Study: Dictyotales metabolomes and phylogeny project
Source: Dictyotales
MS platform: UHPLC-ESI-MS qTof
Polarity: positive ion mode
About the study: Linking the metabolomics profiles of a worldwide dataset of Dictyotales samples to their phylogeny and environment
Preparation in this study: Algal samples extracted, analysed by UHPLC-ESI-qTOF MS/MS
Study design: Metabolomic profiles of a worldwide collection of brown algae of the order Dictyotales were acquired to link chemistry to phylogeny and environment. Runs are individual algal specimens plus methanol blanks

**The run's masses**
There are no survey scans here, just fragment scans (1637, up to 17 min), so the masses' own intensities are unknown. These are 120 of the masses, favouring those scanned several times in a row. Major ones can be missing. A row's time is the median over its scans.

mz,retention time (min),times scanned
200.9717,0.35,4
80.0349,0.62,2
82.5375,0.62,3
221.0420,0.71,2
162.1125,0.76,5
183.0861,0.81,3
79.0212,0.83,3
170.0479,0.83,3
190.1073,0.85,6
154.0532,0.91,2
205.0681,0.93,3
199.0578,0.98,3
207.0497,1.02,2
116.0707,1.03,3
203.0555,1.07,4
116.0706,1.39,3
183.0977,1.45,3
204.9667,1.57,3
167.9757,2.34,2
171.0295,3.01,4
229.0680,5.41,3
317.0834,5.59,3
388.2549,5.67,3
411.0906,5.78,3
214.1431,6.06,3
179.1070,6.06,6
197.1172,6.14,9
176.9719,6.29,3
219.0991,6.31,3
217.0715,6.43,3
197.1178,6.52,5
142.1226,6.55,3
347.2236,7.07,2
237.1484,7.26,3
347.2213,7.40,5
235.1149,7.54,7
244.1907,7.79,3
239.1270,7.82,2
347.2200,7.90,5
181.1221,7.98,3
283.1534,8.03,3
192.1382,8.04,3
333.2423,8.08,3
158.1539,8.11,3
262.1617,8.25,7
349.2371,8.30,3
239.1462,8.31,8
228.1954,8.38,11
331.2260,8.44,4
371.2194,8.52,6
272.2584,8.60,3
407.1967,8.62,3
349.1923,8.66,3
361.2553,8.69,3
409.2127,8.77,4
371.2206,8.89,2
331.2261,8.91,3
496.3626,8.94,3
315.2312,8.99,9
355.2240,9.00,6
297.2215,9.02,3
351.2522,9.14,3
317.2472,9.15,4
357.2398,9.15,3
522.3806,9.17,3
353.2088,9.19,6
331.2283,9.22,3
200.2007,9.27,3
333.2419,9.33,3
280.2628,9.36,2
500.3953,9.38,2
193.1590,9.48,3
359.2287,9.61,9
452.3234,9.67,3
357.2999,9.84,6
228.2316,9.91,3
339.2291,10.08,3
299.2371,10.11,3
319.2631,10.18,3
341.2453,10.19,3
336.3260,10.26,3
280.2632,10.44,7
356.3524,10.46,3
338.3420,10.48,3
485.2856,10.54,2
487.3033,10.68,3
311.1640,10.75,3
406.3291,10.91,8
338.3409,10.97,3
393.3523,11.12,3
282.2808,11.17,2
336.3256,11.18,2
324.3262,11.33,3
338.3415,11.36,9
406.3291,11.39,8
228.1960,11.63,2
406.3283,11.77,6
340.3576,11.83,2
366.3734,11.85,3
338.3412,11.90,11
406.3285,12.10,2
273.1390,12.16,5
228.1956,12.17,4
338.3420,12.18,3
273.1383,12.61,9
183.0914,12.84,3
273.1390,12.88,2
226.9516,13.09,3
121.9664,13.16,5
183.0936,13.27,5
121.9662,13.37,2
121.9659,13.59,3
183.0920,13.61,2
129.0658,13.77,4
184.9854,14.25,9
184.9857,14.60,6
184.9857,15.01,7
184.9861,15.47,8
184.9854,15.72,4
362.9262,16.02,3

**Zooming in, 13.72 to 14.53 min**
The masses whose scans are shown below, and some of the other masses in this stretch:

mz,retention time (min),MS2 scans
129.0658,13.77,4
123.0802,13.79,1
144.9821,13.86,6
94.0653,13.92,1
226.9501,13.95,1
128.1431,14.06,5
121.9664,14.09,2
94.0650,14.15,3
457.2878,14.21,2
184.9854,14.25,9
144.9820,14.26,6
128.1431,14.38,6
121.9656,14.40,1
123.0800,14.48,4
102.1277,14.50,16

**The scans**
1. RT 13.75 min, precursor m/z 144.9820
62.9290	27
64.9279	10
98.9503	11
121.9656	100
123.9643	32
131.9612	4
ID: Reads as inorganic or metal-containing ion.

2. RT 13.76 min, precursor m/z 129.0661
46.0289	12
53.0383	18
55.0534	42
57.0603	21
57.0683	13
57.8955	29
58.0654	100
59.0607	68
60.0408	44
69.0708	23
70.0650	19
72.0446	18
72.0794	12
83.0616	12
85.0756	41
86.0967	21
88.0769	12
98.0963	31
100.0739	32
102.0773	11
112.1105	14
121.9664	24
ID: Ion C5H9N2O2+, likely [M+H]+ of C5H8N2O2; structure open.
Annotated peaks:
- 46.0289: CH4NO+ loss of C4H5NO
- 53.0383: C4H5+ loss of CH4N2O2
- 55.0534: C4H7+ loss of CH2N2O2
- 58.0654: C3H8N+ loss of C2HNO2
- 59.0607: C2H7N2+ loss of C3H2O2
- 70.0650: C4H8N+ loss of CHNO2
- 72.0446: C3H6NO+ loss of C2H3NO
- 85.0756: C4H9N2+ loss of CO2

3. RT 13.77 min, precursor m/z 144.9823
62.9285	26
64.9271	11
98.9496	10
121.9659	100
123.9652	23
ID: Reads as inorganic or metal-containing ion.

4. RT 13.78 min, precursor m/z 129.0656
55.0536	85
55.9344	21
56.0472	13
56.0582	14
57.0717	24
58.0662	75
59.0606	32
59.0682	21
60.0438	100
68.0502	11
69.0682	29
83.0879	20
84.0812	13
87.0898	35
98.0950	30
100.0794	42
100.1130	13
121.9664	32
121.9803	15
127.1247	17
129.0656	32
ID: Ion formula C5H9N2O2+; adduct and structure open. This scan alone may not settle the call.

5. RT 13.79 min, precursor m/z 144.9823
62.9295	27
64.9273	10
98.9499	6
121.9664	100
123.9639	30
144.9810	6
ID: Reads as inorganic or metal-containing ion.

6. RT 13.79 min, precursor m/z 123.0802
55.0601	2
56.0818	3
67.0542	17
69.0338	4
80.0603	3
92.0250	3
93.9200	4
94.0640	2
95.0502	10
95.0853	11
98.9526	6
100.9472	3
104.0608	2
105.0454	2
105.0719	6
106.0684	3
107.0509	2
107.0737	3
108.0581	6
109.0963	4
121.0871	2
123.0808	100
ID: Ion formula C8H11O+; adduct and structure open.

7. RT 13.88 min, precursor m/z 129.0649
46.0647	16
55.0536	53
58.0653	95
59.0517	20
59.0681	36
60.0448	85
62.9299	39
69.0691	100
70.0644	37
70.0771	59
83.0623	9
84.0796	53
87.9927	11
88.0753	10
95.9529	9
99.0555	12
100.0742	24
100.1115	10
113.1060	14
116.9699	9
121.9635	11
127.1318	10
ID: Ion C5H9N2O2+, likely [M+H]+ of C5H8N2O2; structure open.

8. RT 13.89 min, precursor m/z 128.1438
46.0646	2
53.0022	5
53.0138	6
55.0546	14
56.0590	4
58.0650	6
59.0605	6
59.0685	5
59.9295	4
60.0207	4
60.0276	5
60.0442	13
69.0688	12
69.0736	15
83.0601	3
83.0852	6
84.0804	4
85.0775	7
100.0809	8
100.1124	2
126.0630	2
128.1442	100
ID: Ion formula C8H18N+; adduct and structure open. This scan alone may not settle the call.

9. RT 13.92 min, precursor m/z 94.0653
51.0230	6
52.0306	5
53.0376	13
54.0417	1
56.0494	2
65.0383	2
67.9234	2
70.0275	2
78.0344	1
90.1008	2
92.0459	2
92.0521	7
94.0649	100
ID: Ion formula C6H8N+; adduct and structure open. This scan alone may not settle the call.
Annotated peaks:
- 51.0230: C4H3+ loss of C2H5N
- 53.0376: C4H5+ loss of C2H3N
- 56.0494: C3H6N+ loss of C3H2
- 65.0383: C5H5+ loss of CH3N
- 78.0344: C5H4N+ loss of CH4
- 94.0649: precursor

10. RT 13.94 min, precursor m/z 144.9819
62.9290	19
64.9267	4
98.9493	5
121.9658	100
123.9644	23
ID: Reads as inorganic or metal-containing ion.

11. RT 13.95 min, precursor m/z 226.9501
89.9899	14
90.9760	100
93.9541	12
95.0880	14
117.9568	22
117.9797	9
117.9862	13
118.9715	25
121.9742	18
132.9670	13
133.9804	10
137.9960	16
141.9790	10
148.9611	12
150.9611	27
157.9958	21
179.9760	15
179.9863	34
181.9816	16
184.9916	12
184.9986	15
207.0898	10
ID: No formula scored well. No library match.

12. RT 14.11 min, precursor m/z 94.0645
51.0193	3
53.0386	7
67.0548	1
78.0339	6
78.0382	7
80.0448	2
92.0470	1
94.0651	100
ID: Ion formula C6H8N+; adduct and structure open. This scan alone may not settle the call.
Annotated peaks:
- 53.0386: C4H5+ loss of C2H3N
- 67.0548: C5H7+ loss of HCN
- 78.0339: C5H4N+ loss of CH4
- 94.0651: precursor

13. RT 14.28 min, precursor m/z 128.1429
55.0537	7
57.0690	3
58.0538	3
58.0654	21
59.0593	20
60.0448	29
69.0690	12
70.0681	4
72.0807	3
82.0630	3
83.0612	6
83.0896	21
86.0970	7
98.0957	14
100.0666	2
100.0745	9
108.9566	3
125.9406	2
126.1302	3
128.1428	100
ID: Ion C8H18N+, likely [M+H]+ of C8H17N; structure open.

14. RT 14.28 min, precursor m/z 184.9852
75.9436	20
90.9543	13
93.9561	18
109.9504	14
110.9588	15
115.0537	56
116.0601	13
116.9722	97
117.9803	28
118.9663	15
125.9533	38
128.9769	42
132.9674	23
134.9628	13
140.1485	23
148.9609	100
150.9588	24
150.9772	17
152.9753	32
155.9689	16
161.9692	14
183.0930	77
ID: Reads as inorganic or metal-containing ion.

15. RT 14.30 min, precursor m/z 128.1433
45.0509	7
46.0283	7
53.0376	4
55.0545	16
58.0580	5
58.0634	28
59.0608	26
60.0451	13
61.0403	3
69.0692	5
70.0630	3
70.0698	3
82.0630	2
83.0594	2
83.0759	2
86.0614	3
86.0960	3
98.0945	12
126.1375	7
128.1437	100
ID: Ion formula C8H18N+; adduct and structure open. This scan alone may not settle the call.

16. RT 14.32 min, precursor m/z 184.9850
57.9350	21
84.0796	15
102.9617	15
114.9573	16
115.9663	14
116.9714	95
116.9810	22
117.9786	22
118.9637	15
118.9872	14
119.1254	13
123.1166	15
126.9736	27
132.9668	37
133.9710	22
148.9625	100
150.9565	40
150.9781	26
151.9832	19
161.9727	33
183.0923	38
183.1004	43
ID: Reads as inorganic or metal-containing ion.

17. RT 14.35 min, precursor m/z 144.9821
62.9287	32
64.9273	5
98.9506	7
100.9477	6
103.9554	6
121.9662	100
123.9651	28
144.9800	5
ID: Reads as inorganic or metal-containing ion.

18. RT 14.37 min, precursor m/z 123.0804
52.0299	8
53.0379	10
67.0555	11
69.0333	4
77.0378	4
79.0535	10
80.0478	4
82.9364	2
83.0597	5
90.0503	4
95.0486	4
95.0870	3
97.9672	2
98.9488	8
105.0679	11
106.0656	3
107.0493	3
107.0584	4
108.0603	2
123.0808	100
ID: Ion formula C8H11O+; adduct and structure open.

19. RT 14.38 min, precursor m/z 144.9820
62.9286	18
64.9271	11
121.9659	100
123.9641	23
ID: Reads as inorganic or metal-containing ion.

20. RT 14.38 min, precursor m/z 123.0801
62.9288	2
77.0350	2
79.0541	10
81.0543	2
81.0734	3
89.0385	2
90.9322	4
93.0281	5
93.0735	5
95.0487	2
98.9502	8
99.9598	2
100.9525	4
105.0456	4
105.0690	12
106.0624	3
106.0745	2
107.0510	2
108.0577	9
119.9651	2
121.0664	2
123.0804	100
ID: Ion formula C8H11O+; adduct and structure open.

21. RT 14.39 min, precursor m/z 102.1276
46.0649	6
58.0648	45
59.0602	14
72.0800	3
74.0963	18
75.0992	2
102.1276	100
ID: Likely Triethylamine, CCN(CC)CC (C6H15N, [M+H]+).
Structure candidates for C6H15N [M+H]+, most likely first:
- Triethylamine, CCN(CC)CC, p=82%
- not listed, p=18%
Annotated peaks:
- 46.0649: C2H8N+ loss of C4H8
- 58.0648: C3H8N+ loss of C3H8
- 72.0800: C4H10N+ loss of C2H6
- 74.0963: C4H12N+ loss of C2H4
- 102.1276: precursor

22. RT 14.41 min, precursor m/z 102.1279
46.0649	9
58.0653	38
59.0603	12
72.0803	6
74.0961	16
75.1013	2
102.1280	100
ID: Likely Triethylamine, CCN(CC)CC (C6H15N, [M+H]+). Likely class: Organonitrogen compounds.
Structure candidates for C6H15N [M+H]+, most likely first:
- Triethylamine, CCN(CC)CC, p=82%
- not listed, p=18%
Annotated peaks:
- 46.0649: C2H8N+ loss of C4H8
- 58.0653: C3H8N+ loss of C3H8
- 72.0803: C4H10N+ loss of C2H6
- 74.0961: C4H12N+ loss of C2H4
- 102.1280: precursor

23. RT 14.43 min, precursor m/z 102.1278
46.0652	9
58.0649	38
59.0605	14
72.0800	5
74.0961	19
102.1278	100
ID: Likely Triethylamine, CCN(CC)CC (C6H15N, [M+H]+).
Structure candidates for C6H15N [M+H]+, most likely first:
- Triethylamine, CCN(CC)CC, p=82%
- not listed, p=18%
Annotated peaks:
- 46.0652: C2H8N+ loss of C4H8
- 58.0649: C3H8N+ loss of C3H8
- 72.0800: C4H10N+ loss of C2H6
- 74.0961: C4H12N+ loss of C2H4
- 102.1278: precursor

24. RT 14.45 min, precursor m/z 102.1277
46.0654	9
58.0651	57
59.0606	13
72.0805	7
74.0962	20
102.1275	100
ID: Likely Triethylamine, CCN(CC)CC (C6H15N, [M+H]+).
Structure candidates for C6H15N [M+H]+, most likely first:
- Triethylamine, CCN(CC)CC, p=82%
- not listed, p=18%
Annotated peaks:
- 46.0654: C2H8N+ loss of C4H8
- 58.0651: C3H8N+ loss of C3H8
- 72.0805: C4H10N+ loss of C2H6
- 74.0962: C4H12N+ loss of C2H4
- 102.1275: precursor

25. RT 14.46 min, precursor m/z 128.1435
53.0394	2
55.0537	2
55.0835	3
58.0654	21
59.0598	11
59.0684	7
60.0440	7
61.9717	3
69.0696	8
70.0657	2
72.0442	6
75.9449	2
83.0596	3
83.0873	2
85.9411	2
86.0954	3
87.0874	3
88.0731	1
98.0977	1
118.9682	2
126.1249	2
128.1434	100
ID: Ion C8H18N+, likely [M+H]+ of C8H17N; structure open.

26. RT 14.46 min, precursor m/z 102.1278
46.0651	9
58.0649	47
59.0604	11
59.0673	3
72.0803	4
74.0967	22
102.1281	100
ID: Likely Triethylamine, CCN(CC)CC (C6H15N, [M+H]+).
Structure candidates for C6H15N [M+H]+, most likely first:
- Triethylamine, CCN(CC)CC, p=82%
- not listed, p=18%
Annotated peaks:
- 46.0651: C2H8N+ loss of C4H8
- 58.0649: C3H8N+ loss of C3H8
- 72.0803: C4H10N+ loss of C2H6
- 74.0967: C4H12N+ loss of C2H4
- 102.1281: precursor

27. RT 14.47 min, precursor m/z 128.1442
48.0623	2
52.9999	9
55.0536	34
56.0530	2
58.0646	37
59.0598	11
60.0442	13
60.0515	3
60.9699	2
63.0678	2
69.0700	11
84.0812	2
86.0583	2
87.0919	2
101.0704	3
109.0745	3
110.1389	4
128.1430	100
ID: Neutral losses: C3H9N to 69.0700. Small ions: 84.0812 C5H10N+, 69.0700 C5H9+, 58.0646 C3H8N+, 55.0536 C4H7+. No formula scored well. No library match.

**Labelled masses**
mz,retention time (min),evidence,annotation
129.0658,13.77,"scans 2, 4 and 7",probably C5H8N2O2 [M+H]+
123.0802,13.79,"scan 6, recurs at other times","probably C8H11O+ (perhaps background, or a peak's tail)"
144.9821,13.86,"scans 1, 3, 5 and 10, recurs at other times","probably an inorganic or metal-containing ion (perhaps background, or a peak's tail)"
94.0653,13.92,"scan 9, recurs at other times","probably C6H8N+ (perhaps background, or a peak's tail)"
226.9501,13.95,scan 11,unassigned
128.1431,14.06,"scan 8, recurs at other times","probably C8H18N+ (perhaps background, or a peak's tail)"
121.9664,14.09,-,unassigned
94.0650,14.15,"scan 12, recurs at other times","probably C6H8N+ (perhaps background, or a peak's tail)"
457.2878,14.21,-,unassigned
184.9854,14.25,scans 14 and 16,probably an inorganic or metal-containing ion
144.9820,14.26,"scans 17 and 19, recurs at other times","probably an inorganic or metal-containing ion (perhaps background, or a peak's tail)"
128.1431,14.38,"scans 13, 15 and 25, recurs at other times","probably C8H17N [M+H]+ (perhaps background, or a peak's tail)"
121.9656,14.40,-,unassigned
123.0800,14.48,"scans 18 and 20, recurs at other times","probably C8H11O+ (perhaps background, or a peak's tail)"
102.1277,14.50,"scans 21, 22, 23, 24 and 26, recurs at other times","likely Triethylamine, C6H15N [M+H]+, usually a lab contaminant (perhaps background, or a peak's tail)"